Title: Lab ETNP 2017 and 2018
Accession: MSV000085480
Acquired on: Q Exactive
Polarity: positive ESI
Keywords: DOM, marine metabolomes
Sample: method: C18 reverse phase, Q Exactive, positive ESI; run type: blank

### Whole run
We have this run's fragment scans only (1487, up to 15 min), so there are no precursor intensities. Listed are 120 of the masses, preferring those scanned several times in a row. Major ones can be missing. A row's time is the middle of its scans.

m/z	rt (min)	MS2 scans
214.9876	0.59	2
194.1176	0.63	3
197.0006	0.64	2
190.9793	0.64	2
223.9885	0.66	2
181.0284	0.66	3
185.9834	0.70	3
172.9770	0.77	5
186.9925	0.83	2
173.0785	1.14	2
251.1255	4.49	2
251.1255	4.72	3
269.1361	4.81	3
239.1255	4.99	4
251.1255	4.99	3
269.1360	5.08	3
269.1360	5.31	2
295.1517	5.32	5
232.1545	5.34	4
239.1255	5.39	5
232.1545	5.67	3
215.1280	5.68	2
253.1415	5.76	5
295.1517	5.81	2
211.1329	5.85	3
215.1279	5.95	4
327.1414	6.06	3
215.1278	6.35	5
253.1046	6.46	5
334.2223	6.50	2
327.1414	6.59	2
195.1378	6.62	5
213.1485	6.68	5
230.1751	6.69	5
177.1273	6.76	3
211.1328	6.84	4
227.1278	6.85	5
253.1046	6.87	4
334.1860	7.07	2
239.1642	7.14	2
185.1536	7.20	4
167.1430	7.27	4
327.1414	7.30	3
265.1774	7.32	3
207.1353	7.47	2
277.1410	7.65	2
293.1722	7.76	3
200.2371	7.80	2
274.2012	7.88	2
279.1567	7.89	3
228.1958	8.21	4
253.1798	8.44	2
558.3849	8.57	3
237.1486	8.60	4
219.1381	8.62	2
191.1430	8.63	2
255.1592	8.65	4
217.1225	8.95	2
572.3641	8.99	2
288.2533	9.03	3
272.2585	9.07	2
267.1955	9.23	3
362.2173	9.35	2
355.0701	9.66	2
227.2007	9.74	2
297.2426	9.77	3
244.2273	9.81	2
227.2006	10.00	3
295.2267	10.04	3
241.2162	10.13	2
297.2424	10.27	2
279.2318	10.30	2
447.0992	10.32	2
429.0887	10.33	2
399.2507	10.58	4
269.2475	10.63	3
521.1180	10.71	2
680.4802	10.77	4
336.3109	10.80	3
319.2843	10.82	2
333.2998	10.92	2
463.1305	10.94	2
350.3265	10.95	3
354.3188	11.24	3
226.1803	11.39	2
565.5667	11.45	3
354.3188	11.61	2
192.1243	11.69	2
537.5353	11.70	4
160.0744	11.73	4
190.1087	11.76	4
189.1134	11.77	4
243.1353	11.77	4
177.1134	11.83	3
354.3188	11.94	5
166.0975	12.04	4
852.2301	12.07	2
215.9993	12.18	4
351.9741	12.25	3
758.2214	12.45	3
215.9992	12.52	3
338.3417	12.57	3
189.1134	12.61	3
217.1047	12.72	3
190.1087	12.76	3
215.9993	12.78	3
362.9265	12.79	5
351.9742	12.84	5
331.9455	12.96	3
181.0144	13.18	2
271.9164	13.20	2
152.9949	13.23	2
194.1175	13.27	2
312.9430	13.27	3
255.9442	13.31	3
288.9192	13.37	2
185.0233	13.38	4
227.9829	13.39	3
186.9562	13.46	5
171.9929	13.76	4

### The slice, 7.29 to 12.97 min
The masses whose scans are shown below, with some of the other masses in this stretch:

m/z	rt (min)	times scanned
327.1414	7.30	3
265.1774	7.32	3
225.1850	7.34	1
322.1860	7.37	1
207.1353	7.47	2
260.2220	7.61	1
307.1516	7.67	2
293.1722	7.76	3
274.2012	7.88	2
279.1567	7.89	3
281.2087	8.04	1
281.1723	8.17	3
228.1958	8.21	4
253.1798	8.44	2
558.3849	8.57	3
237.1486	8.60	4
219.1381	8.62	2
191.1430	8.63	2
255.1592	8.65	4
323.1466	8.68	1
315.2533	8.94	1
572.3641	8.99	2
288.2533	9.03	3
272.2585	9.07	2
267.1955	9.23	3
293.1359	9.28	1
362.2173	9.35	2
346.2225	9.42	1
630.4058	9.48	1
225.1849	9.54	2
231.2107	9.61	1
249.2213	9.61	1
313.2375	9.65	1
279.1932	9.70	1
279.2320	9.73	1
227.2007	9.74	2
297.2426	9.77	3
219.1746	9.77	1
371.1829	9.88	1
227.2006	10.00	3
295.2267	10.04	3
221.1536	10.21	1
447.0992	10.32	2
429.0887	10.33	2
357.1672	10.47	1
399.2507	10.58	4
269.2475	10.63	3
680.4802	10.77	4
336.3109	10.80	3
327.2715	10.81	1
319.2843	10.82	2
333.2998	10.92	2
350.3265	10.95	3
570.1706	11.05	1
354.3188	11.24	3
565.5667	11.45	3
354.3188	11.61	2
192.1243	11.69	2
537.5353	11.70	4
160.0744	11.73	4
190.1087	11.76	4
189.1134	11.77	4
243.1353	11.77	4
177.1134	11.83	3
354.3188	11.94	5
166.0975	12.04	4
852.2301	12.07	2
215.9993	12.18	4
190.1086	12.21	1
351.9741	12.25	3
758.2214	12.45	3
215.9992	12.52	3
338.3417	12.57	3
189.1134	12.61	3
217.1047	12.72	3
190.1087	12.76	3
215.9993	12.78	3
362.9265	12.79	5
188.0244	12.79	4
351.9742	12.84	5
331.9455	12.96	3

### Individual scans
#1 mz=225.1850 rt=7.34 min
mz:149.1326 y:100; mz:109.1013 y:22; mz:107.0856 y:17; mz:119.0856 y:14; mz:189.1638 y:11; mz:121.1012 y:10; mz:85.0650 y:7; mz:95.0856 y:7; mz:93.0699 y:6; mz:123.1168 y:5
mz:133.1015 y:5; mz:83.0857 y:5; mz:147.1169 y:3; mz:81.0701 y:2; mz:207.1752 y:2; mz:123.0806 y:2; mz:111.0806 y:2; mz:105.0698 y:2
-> Ion C14H25O2+, likely [M+H]+ of C14H24O2; structure open. Confidence 0.74.
Peak assignments: 83.0857 = C6H11+; 85.0650 = C5H9O+; 93.0699 = C7H9+; 95.0856 = C7H11+; 107.0856 = C8H11+; 109.1013 = C8H13+; 119.0856 = C9H11+; 121.1012 = C9H13+; 123.1168 = C9H15+; 149.1326 = C11H17+ loss of C3H8O2; 189.1638 = C14H21+ loss of 2 H2O

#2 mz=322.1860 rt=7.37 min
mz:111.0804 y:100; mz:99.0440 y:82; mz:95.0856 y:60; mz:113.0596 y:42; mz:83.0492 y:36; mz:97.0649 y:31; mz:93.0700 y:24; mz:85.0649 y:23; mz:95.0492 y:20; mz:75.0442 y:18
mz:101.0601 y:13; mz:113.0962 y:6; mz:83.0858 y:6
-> Ion formula probably C14H28NO7+. Confidence 0.76.
Peak assignments: 75.0442 = C3H7O2+; 83.0492 = C5H7O+; 83.0858 = C6H11+; 85.0649 = C5H9O+; 93.0700 = C7H9+; 95.0492 = C6H7O+; 95.0856 = C7H11+; 97.0649 = C6H9O+; 99.0440 = C5H7O2+; 101.0601 = C5H9O2+; 111.0804 = C7H11O+; 113.0596 = C6H9O2+; 113.0962 = C7H13O+

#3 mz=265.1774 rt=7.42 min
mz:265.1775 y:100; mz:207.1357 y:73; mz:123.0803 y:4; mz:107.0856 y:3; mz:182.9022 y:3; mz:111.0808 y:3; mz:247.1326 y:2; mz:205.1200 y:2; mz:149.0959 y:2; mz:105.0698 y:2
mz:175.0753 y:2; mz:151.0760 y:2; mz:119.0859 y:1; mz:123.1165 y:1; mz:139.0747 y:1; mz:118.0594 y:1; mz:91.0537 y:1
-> Ion formula C14H26NaO3+; adduct and structure open. Confidence 0.95.
Peak assignments: 123.0803 = C8H11O+; 207.1357 = C11H20NaO2+ loss of C3H6O; 265.1775 = C14H26NaO3+ (precursor)

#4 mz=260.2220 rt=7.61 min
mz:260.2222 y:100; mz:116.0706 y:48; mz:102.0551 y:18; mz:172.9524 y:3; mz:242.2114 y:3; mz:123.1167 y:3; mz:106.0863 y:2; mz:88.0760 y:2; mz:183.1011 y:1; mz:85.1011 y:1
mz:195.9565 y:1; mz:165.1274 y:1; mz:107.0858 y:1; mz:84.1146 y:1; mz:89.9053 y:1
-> Ion C14H30NO3+, likely [M+H]+ of C14H29NO3; structure open. Confidence 0.88.
Peak assignments: 102.0551 = C4H8NO2+; 116.0706 = C5H10NO2+; 123.1167 = C9H15+; 242.2114 = C14H28NO2+ loss of H2O; 260.2222 = C14H30NO3+ (precursor)

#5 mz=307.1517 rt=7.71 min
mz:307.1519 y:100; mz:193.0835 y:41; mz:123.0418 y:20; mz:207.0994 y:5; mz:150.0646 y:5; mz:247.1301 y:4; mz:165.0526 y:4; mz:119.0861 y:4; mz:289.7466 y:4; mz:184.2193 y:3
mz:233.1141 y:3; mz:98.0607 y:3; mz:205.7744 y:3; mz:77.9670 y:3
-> Ion C15H24NaO5+, likely [M+Na]+ of C15H24O5; structure open. Confidence 0.95.
Peak assignments: 119.0861 = C9H11+; 123.0418 = C5H8NaO2+; 165.0526 = C7H10NaO3+; 193.0835 = C9H14NaO3+; 207.0994 = C10H16NaO3+; 233.1141 = C12H18NaO3+ loss of C3H6O2; 247.1301 = C13H20NaO3+ loss of C2H4O2; 307.1519 = C15H24NaO5+ (precursor)

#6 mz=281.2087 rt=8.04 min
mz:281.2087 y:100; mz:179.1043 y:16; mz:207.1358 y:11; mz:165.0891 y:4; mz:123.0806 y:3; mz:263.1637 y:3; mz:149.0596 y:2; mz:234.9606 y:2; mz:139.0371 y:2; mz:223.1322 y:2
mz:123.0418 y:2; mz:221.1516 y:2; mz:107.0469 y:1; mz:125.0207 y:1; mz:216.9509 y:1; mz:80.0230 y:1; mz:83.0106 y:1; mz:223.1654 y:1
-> Ion C15H30NaO3+, likely [M+Na]+ of C15H30O3; structure open. Confidence 0.73.
Peak assignments: 83.0106 = C2H4NaO2+; 107.0469 = C5H8NaO+; 123.0418 = C5H8NaO2+; 123.0806 = C8H11O+; 125.0207 = C4H6NaO3+; 139.0371 = C5H8NaO3+; 165.0891 = C8H14NaO2+; 179.1043 = C9H16NaO2+; 207.1358 = C11H20NaO2+ loss of C4H10O; 221.1516 = C12H22NaO2+ loss of C3H8O; 281.2087 = C15H30NaO3+ (precursor)

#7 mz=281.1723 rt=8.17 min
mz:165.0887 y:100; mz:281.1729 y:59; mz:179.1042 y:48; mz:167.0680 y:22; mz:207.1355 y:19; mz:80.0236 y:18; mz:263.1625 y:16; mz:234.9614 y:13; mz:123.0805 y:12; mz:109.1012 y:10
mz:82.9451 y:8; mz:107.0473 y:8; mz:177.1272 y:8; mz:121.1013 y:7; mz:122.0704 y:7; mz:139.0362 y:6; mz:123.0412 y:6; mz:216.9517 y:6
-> Ion formula probably C14H26NaO4+. Confidence 0.53.
Peak assignments: 107.0473 = C5H8NaO+; 109.1012 = C8H13+; 121.1013 = C9H13+; 123.0412 = C5H8NaO2+; 123.0805 = C8H11O+; 139.0362 = C5H8NaO3+; 165.0887 = C8H14NaO2+; 167.0680 = C7H12NaO3+; 177.1272 = C12H17O+; 179.1042 = C9H16NaO2+; 207.1355 = C11H20NaO2+ loss of C3H6O2; 263.1625 = C14H24NaO3+ loss of H2O; 281.1729 = C14H26NaO4+ (precursor)

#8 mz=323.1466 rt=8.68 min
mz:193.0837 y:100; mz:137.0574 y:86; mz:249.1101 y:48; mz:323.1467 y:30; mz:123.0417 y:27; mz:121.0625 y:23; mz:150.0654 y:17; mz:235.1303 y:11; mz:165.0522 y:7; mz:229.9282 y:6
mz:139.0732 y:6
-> Ion formula probably C15H24NaO6+. Confidence 0.52.
Peak assignments: 121.0625 = C6H10NaO+; 123.0417 = C5H8NaO2+; 137.0574 = C6H10NaO2+; 139.0732 = C6H12NaO2+; 165.0522 = C7H10NaO3+; 193.0837 = C9H14NaO3+; 235.1303 = C12H20NaO3+ loss of C3H4O3; 249.1101 = C12H18NaO4+ loss of C3H6O2; 323.1467 = C15H24NaO6+ (precursor)

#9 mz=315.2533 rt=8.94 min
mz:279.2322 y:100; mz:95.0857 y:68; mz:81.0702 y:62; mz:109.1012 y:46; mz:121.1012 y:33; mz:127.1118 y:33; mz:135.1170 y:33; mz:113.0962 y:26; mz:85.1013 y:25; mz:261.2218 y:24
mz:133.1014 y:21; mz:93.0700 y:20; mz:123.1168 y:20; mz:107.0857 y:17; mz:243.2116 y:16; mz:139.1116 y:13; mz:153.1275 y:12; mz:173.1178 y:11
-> Ion C18H35O4+, likely [M+H]+ of C18H34O4; structure open. Confidence 0.79.
Peak assignments: 81.0702 = C6H9+; 85.1013 = C6H13+; 93.0700 = C7H9+; 95.0857 = C7H11+; 107.0857 = C8H11+; 109.1012 = C8H13+; 113.0962 = C7H13O+; 121.1012 = C9H13+; 123.1168 = C9H15+; 127.1118 = C8H15O+; 133.1014 = C10H13+; 135.1170 = C10H15+; 139.1116 = C9H15O+; 153.1275 = C10H17O+; 173.1178 = C9H17O3+; 243.2116 = C18H27+; 261.2218 = C18H29O+ loss of 3 H2O; 279.2322 = C18H31O2+ loss of 2 H2O
Possible structures for C18H34O4 [M+H]+ (probability): 18-hydroxy-(9,10)-epoxy-octadecanoate, O=C(O)CCCCCCCC1OC1CCCCCCCCO: 10%; something else: 90%

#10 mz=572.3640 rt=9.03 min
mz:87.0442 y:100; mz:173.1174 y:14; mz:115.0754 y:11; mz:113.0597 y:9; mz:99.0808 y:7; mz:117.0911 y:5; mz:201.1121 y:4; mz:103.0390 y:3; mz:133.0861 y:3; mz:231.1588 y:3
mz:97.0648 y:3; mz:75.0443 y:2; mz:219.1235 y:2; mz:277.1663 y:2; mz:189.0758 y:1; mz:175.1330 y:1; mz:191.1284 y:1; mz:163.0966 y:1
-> Ion C26H54NO12+, likely [M+NH4]+ of C26H50O12; structure open. Confidence 0.86.
Peak assignments: 87.0442 = C4H7O2+; 99.0808 = C6H11O+; 113.0597 = C6H9O2+; 115.0754 = C6H11O2+; 117.0911 = C6H13O2+; 173.1174 = C9H17O3+; 201.1121 = C10H17O4+

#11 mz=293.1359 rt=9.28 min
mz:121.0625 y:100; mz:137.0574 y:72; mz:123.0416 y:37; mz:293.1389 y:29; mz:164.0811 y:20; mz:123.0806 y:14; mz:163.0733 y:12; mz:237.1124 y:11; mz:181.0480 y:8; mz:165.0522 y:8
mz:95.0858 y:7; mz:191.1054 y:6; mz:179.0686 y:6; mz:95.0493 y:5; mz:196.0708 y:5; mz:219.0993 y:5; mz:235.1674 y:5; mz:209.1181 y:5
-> Ion formula probably C14H22NaO5+. Confidence 0.60.
Peak assignments: 95.0493 = C6H7O+; 95.0858 = C7H11+; 121.0625 = C6H10NaO+; 123.0416 = C5H8NaO2+; 123.0806 = C8H11O+; 137.0574 = C6H10NaO2+; 163.0733 = C8H12NaO2+; 165.0522 = C7H10NaO3+; 179.0686 = C8H12NaO3+; 181.0480 = C7H10NaO4+; 209.1181 = C12H17O3+ loss of C2H5NaO2; 219.0993 = C11H16NaO3+ loss of C3H6O2; 237.1124 = C13H17O4+; 293.1389 = C14H22NaO5+ (precursor)

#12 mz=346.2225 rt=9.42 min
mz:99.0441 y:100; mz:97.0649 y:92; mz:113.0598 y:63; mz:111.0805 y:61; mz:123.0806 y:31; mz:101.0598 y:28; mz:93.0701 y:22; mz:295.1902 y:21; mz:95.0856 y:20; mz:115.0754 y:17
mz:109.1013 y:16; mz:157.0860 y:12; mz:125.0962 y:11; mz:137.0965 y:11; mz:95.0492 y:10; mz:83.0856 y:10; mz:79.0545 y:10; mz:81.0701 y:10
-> Ion C17H32NO6+, likely [M+NH4]+ of C17H28O6; structure open. Confidence 0.89.
Peak assignments: 79.0545 = C6H7+; 81.0701 = C6H9+; 83.0856 = C6H11+; 93.0701 = C7H9+; 95.0492 = C6H7O+; 95.0856 = C7H11+; 97.0649 = C6H9O+; 99.0441 = C5H7O2+; 101.0598 = C5H9O2+; 109.1013 = C8H13+; 111.0805 = C7H11O+; 113.0598 = C6H9O2+; 115.0754 = C6H11O2+; 123.0806 = C8H11O+; 125.0962 = C8H13O+; 137.0965 = C9H13O+; 157.0860 = C8H13O3+

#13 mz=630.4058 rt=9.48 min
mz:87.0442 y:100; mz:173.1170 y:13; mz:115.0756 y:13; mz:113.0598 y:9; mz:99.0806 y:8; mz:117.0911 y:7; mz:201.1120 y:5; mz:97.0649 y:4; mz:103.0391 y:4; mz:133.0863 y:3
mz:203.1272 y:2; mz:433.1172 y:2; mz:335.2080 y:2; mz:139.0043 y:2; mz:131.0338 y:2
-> Ion C29H60NO13+, likely [M+NH4]+ of C29H56O13; structure open. Confidence 0.91.
Peak assignments: 87.0442 = C4H7O2+; 97.0649 = C6H9O+; 99.0806 = C6H11O+; 113.0598 = C6H9O2+; 115.0756 = C6H11O2+; 117.0911 = C6H13O2+; 173.1170 = C9H17O3+; 201.1120 = C10H17O4+

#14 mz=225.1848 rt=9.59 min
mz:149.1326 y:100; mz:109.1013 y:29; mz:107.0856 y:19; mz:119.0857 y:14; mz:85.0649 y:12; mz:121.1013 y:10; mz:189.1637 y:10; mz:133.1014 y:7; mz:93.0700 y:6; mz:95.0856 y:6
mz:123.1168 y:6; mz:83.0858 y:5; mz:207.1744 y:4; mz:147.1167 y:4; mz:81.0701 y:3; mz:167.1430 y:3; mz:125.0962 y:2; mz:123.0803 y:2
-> Ion C14H25O2+, likely [M+H]+ of C14H24O2; structure open. Confidence 0.74.
Peak assignments: 83.0858 = C6H11+; 85.0649 = C5H9O+; 93.0700 = C7H9+; 95.0856 = C7H11+; 107.0856 = C8H11+; 109.1013 = C8H13+; 119.0857 = C9H11+; 121.1013 = C9H13+; 123.1168 = C9H15+; 147.1167 = C11H15+; 149.1326 = C11H17+ loss of C3H8O2; 189.1637 = C14H21+ loss of 2 H2O; 207.1744 = C14H23O+ loss of H2O

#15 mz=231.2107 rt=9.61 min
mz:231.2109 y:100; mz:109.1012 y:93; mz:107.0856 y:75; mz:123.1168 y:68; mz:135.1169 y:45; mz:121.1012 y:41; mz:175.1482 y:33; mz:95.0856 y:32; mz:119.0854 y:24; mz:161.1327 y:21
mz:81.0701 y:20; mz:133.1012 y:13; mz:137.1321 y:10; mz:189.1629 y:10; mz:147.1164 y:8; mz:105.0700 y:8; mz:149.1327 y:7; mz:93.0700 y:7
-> Ion formula C17H27+; adduct and structure open. Confidence 1.00.
Peak assignments: 81.0701 = C6H9+; 93.0700 = C7H9+; 95.0856 = C7H11+; 105.0700 = C8H9+; 107.0856 = C8H11+; 109.1012 = C8H13+; 119.0854 = C9H11+; 121.1012 = C9H13+; 123.1168 = C9H15+; 133.1012 = C10H13+ loss of C7H14; 135.1169 = C10H15+ loss of C7H12; 137.1321 = C10H17+ loss of C7H10; 147.1164 = C11H15+ loss of C6H12; 149.1327 = C11H17+ loss of C6H10; 161.1327 = C12H17+ loss of C5H10; 175.1482 = C13H19+ loss of C4H8; 189.1629 = C14H21+ loss of C3H6; 231.2109 = C17H27+ (precursor)

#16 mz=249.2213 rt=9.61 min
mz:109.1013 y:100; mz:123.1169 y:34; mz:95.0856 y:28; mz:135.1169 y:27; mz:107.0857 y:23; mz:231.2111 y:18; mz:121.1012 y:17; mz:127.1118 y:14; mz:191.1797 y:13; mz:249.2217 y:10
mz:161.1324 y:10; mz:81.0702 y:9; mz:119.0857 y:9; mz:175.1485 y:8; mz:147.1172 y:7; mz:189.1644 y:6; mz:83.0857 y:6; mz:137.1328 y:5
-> Ion formula C17H29O+; adduct and structure open. Confidence 1.00.
Peak assignments: 81.0702 = C6H9+; 83.0857 = C6H11+; 95.0856 = C7H11+; 107.0857 = C8H11+; 109.1013 = C8H13+; 119.0857 = C9H11+; 121.1012 = C9H13+; 123.1169 = C9H15+; 127.1118 = C8H15O+; 135.1169 = C10H15+; 137.1328 = C10H17+; 147.1172 = C11H15+; 161.1324 = C12H17+ loss of C5H12O; 175.1485 = C13H19+ loss of C4H10O; 189.1644 = C14H21+ loss of C3H8O; 191.1797 = C14H23+ loss of C3H6O; 231.2111 = C17H27+ loss of H2O; 249.2217 = C17H29O+ (precursor)

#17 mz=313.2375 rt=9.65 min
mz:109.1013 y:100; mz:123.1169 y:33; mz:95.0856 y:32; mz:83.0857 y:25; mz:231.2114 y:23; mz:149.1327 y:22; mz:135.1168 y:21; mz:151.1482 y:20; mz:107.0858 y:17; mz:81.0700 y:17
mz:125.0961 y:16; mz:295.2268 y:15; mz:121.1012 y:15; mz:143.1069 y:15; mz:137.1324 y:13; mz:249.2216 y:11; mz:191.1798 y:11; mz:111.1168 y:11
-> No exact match. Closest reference: Nephrosteranic acid, CCCCCCCCCCCC1OC(=O)C(C)C1C(=O)O ([M+H]+ 299.2217), shifted by +14.0157 (+CH2). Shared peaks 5, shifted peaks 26. Likely C18H32O4, observed as [M+H]+. The formula is firmer than the structure.
Peak assignments: 81.0700 = C6H9+; 83.0857 = C6H11+; 95.0856 = C7H11+; 107.0858 = C8H11+; 109.1013 = C8H13+; 111.1168 = C8H15+; 121.1012 = C9H13+; 123.1169 = C9H15+; 125.0961 = C8H13O+; 135.1168 = C10H15+; 137.1324 = C10H17+; 149.1327 = C11H17+; 151.1482 = C11H19+; 191.1798 = C14H23+; 231.2114 = C17H27+; 249.2216 = C17H29O+ loss of CH2O2 + H2O; 295.2268 = C18H31O3+ loss of H2O

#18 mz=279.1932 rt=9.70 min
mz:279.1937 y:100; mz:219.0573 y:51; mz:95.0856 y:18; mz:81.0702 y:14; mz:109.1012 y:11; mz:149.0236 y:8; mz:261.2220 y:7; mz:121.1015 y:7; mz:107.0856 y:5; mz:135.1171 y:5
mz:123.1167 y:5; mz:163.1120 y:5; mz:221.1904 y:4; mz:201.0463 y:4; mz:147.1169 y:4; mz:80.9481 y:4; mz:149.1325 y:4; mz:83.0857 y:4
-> Ion formula probably C15H28NaO3+. A better scan would help confirm this.

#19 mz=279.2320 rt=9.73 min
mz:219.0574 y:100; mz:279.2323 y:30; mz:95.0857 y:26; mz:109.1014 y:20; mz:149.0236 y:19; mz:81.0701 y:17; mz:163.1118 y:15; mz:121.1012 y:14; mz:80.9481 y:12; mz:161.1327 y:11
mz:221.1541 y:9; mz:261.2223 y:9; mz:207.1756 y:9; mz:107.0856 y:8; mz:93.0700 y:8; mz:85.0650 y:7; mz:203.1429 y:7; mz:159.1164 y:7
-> Ion formula C18H31O2+; adduct and structure open.

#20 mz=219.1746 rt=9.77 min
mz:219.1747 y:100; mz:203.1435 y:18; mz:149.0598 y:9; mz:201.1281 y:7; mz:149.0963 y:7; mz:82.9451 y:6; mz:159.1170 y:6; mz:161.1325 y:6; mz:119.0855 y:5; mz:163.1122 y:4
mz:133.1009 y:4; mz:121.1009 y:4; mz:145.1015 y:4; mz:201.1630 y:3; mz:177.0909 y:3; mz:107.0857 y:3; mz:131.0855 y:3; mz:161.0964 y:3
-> Ion formula C15H23O+; adduct and structure open. Confidence 1.00. Class: Prenol lipids.
Peak assignments: 107.0857 = C8H11+; 119.0855 = C9H11+; 121.1009 = C9H13+ loss of C6H10O; 131.0855 = C10H11+ loss of C5H12O; 133.1009 = C10H13+ loss of C5H10O; 145.1015 = C11H13+ loss of C4H10O; 149.0963 = C10H13O+ loss of C5H10; 159.1170 = C12H15+ loss of C3H8O; 161.0964 = C11H13O+ loss of C4H10; 161.1325 = C12H17+ loss of C3H6O; 163.1122 = C11H15O+ loss of C4H8; 201.1630 = C15H21+ loss of H2O; 203.1435 = C14H19O+ loss of CH4; 219.1747 = C15H23O+ (precursor)

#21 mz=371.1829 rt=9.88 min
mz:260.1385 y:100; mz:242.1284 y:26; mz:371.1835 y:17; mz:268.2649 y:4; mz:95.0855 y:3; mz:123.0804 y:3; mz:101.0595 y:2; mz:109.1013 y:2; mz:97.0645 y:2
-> Candidate ion formulas, none certain: C20H28NaO5+ 0.21. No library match.

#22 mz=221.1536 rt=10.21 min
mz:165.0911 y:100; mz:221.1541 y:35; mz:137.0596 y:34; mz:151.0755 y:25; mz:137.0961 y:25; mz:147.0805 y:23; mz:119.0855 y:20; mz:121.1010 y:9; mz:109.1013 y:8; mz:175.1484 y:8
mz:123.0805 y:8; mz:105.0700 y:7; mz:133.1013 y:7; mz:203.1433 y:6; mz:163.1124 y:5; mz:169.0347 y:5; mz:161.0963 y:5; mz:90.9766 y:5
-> [M+H]+ of C14H20O2; best candidate, uncertain: 2,6-Di-tert-butyl-1,4-benzoquinone, CC(C)(C)C1=CC(=O)C=C(C(C)(C)C)C1=O. Confidence 0.62.
Peak assignments: 105.0700 = C8H9+; 109.1013 = C8H13+; 119.0855 = C9H11+; 121.1010 = C9H13+; 123.0805 = C8H11O+ loss of C6H10O; 133.1013 = C10H13+ loss of C4H8O2; 137.0596 = C8H9O2+ loss of C6H12; 137.0961 = C9H13O+ loss of C5H8O; 147.0805 = C10H11O+ loss of C4H10O; 151.0755 = C9H11O2+ loss of C5H10; 161.0963 = C11H13O+ loss of C3H8O; 163.1124 = C11H15O+ loss of C3H6O; 165.0911 = C10H13O2+ loss of C4H8; 175.1484 = C13H19+ loss of CH2O2; 203.1433 = C14H19O+ loss of H2O; 221.1541 = C14H21O2+ (precursor)
Possible structures for C14H20O2 [M+H]+ (probability): 2,6-Di-tert-butyl-1,4-benzoquinone, CC(C)(C)C1=CC(=O)C=C(C(C)(C)C)C1=O: 62%; CC(C)(C)C1=CC(=O)C(C(C)(C)C)=CC1=O: 7%; 2,2,5,7,8-Pentamethyl-6-chromanol, Cc1c(C)c2c(c(C)c1O)CCC(C)(C)O2: 6%; 2,6-di(butan-2-yl)cyclohexa-2,5-diene-1,4-dione, CCC(C)C1=CC(=O)C=C(C(C)CC)C1=O: 4%; something else: 21%

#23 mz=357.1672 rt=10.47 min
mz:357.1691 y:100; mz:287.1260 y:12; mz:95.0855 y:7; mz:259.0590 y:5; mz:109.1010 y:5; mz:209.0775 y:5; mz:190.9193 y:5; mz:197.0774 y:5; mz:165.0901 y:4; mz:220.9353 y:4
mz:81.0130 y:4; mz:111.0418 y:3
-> Ion formula probably C19H26NaO5+. Confidence 0.51.
Peak assignments: 95.0855 = C7H11+; 109.1010 = C8H13+; 111.0418 = C4H8NaO2+; 165.0901 = C10H13O2+; 287.1260 = C15H20NaO4+ loss of C4H6O; 357.1691 = C19H26NaO5+ (precursor)
Possible structures for C19H26O5 [M+Na]+ (probability): CCC(C)C(=O)OCC1(c2ccc(C)cc2OC(=O)C(C)C)CO1: 12%; something else: 88%

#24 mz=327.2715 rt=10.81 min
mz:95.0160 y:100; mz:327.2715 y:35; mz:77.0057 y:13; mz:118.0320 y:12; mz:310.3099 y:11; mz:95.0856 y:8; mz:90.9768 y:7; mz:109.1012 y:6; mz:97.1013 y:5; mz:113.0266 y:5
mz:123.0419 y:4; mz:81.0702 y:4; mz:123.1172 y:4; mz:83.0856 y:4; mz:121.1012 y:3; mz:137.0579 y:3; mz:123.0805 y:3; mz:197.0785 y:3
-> Small ions: 109.1012 C8H13+, 97.1013 C7H13+, 95.0856 C7H11+. No formula scored well. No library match.

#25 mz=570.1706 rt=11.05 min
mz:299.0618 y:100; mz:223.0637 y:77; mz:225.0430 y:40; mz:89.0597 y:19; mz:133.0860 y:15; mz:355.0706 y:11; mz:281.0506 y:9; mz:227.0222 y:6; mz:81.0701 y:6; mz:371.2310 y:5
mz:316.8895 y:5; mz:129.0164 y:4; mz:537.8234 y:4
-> Likely siloxane background ion. Confidence 0.95.

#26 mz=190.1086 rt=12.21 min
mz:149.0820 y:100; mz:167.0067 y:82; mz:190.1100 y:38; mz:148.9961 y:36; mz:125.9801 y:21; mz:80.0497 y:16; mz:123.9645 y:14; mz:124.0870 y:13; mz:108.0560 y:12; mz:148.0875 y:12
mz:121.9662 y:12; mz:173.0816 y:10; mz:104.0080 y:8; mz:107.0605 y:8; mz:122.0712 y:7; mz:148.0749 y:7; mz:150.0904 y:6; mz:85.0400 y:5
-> Ion formula C9H12N5+; adduct and structure open. A better scan would help confirm this.

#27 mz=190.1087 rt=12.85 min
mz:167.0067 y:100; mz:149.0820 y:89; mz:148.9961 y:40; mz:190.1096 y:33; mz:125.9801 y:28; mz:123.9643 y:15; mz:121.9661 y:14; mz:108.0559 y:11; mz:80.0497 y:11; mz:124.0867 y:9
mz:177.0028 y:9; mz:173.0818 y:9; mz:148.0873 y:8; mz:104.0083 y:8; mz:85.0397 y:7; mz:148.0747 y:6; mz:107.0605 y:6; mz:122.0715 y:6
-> Ion formula C9H12N5+; adduct and structure open. A better scan would help confirm this. Much of the strong signal is not assigned to this ion.

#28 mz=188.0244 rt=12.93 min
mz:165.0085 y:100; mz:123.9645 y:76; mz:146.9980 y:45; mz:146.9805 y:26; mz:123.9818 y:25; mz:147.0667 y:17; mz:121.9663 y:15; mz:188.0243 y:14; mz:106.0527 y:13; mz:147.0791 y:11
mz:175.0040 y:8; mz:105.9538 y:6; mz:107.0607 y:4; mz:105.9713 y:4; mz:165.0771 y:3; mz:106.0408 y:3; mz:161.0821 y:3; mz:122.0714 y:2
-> Reads as iron adduct ion (FeC5H12N2O2+). Confidence 0.81.

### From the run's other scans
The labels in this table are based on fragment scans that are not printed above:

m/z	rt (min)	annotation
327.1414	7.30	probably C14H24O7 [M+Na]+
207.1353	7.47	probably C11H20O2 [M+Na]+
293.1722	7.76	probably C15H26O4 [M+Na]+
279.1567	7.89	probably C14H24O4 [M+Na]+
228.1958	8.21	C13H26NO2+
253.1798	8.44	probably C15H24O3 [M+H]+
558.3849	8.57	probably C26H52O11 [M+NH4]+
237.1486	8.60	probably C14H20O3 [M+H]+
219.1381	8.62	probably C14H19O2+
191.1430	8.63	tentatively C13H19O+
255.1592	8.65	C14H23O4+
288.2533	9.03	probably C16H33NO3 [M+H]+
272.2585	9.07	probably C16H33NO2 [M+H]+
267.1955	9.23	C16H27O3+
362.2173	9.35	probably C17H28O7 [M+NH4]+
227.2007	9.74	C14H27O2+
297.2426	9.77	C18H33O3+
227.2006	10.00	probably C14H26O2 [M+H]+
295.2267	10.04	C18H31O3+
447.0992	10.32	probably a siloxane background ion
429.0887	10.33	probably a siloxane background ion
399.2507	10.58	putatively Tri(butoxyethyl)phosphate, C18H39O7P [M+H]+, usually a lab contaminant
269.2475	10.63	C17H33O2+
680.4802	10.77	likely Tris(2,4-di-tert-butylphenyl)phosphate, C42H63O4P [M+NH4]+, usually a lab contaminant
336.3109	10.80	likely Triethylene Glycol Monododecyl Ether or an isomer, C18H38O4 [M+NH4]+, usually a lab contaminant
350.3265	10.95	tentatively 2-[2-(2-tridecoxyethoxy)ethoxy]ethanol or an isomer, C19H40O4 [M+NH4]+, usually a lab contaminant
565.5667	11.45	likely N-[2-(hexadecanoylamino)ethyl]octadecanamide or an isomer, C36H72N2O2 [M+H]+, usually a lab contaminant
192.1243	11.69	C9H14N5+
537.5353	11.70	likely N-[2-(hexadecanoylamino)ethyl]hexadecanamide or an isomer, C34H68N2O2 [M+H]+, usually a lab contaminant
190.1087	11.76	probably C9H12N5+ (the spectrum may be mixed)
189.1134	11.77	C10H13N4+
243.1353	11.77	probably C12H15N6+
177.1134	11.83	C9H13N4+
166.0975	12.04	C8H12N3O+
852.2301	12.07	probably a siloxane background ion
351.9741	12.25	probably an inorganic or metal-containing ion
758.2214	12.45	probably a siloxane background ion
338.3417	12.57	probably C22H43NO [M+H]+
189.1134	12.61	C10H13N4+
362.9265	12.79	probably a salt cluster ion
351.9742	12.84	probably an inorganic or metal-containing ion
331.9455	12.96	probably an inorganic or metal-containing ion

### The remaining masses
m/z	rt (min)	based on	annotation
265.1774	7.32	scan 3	C14H26NaO3+
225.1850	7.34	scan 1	probably C14H24O2 [M+H]+
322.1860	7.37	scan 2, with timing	probably [M+NH4]+ of the molecule that gives 327.1414 (C14H24O7)
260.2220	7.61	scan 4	probably C14H29NO3 [M+H]+
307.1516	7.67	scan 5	probably C15H24O5 [M+Na]+
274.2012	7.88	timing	probably [M+NH4]+ of the molecule that gives 279.1567 (C14H24O4)
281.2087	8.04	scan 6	probably C15H30O3 [M+Na]+
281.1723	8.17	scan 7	tentatively C14H26NaO4+
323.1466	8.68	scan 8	tentatively C15H24NaO6+
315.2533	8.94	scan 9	probably C18H34O4 [M+H]+
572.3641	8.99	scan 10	probably C26H50O12 [M+NH4]+
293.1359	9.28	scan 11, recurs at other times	tentatively C14H22NaO5+ (perhaps background, or a peak's tail)
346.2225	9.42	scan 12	probably C17H28O6 [M+NH4]+
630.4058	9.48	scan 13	probably C29H56O13 [M+NH4]+
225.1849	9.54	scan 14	probably C14H24O2 [M+H]+
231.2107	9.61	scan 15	C17H27+
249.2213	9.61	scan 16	C17H29O+
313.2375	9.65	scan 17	probably C18H32O4 [M+H]+
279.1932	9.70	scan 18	tentatively C15H28NaO3+
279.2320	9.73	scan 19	probably C18H31O2+
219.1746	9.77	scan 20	C15H23O+
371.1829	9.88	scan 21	unknown
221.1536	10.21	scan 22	tentatively 2,6-Di-tert-butyl-1,4-benzoquinone, C14H20O2 [M+H]+, usually a lab contaminant
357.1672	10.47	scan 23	tentatively C19H26NaO5+
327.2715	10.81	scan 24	unknown
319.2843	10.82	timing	probably [M+H]+ of the molecule that gives 336.3109 (likely Triethylene Glycol Monododecyl Ether or an isomer), usually a lab contaminant
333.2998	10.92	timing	probably [M+H]+ of the molecule that gives 350.3265 (tentatively 2-[2-(2-tridecoxyethoxy)ethoxy]ethanol or an isomer), usually a lab contaminant
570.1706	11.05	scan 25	probably a siloxane background ion
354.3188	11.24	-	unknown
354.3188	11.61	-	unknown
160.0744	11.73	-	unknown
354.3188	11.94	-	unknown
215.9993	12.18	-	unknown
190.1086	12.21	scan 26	probably C9H12N5+
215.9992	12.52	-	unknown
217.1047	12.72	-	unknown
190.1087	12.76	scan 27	probably C9H12N5+ (the spectrum may be mixed)
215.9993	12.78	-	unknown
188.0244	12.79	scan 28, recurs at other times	probably an iron adduct ion (perhaps background, or a peak's tail)

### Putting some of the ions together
- At 7.30 min, 2 masses probably come from one molecule, C14H24O7: 327.1414 [M+Na]+ and 322.1860 [M+NH4]+.
- At 7.89 min, 2 masses probably come from one molecule, C14H24O4: 279.1567 [M+Na]+ and 274.2012 [M+NH4]+.
- At 10.80 min, 2 masses probably come from one molecule, likely Triethylene Glycol Monododecyl Ether or an isomer (C18H38O4), usually a lab contaminant: 336.3109 [M+NH4]+ and 319.2843 [M+H]+.
- At 10.95 min, 2 masses probably come from one molecule, tentatively 2-[2-(2-tridecoxyethoxy)ethoxy]ethanol or an isomer (C19H40O4), usually a lab contaminant: 350.3265 [M+NH4]+ and 333.2998 [M+H]+.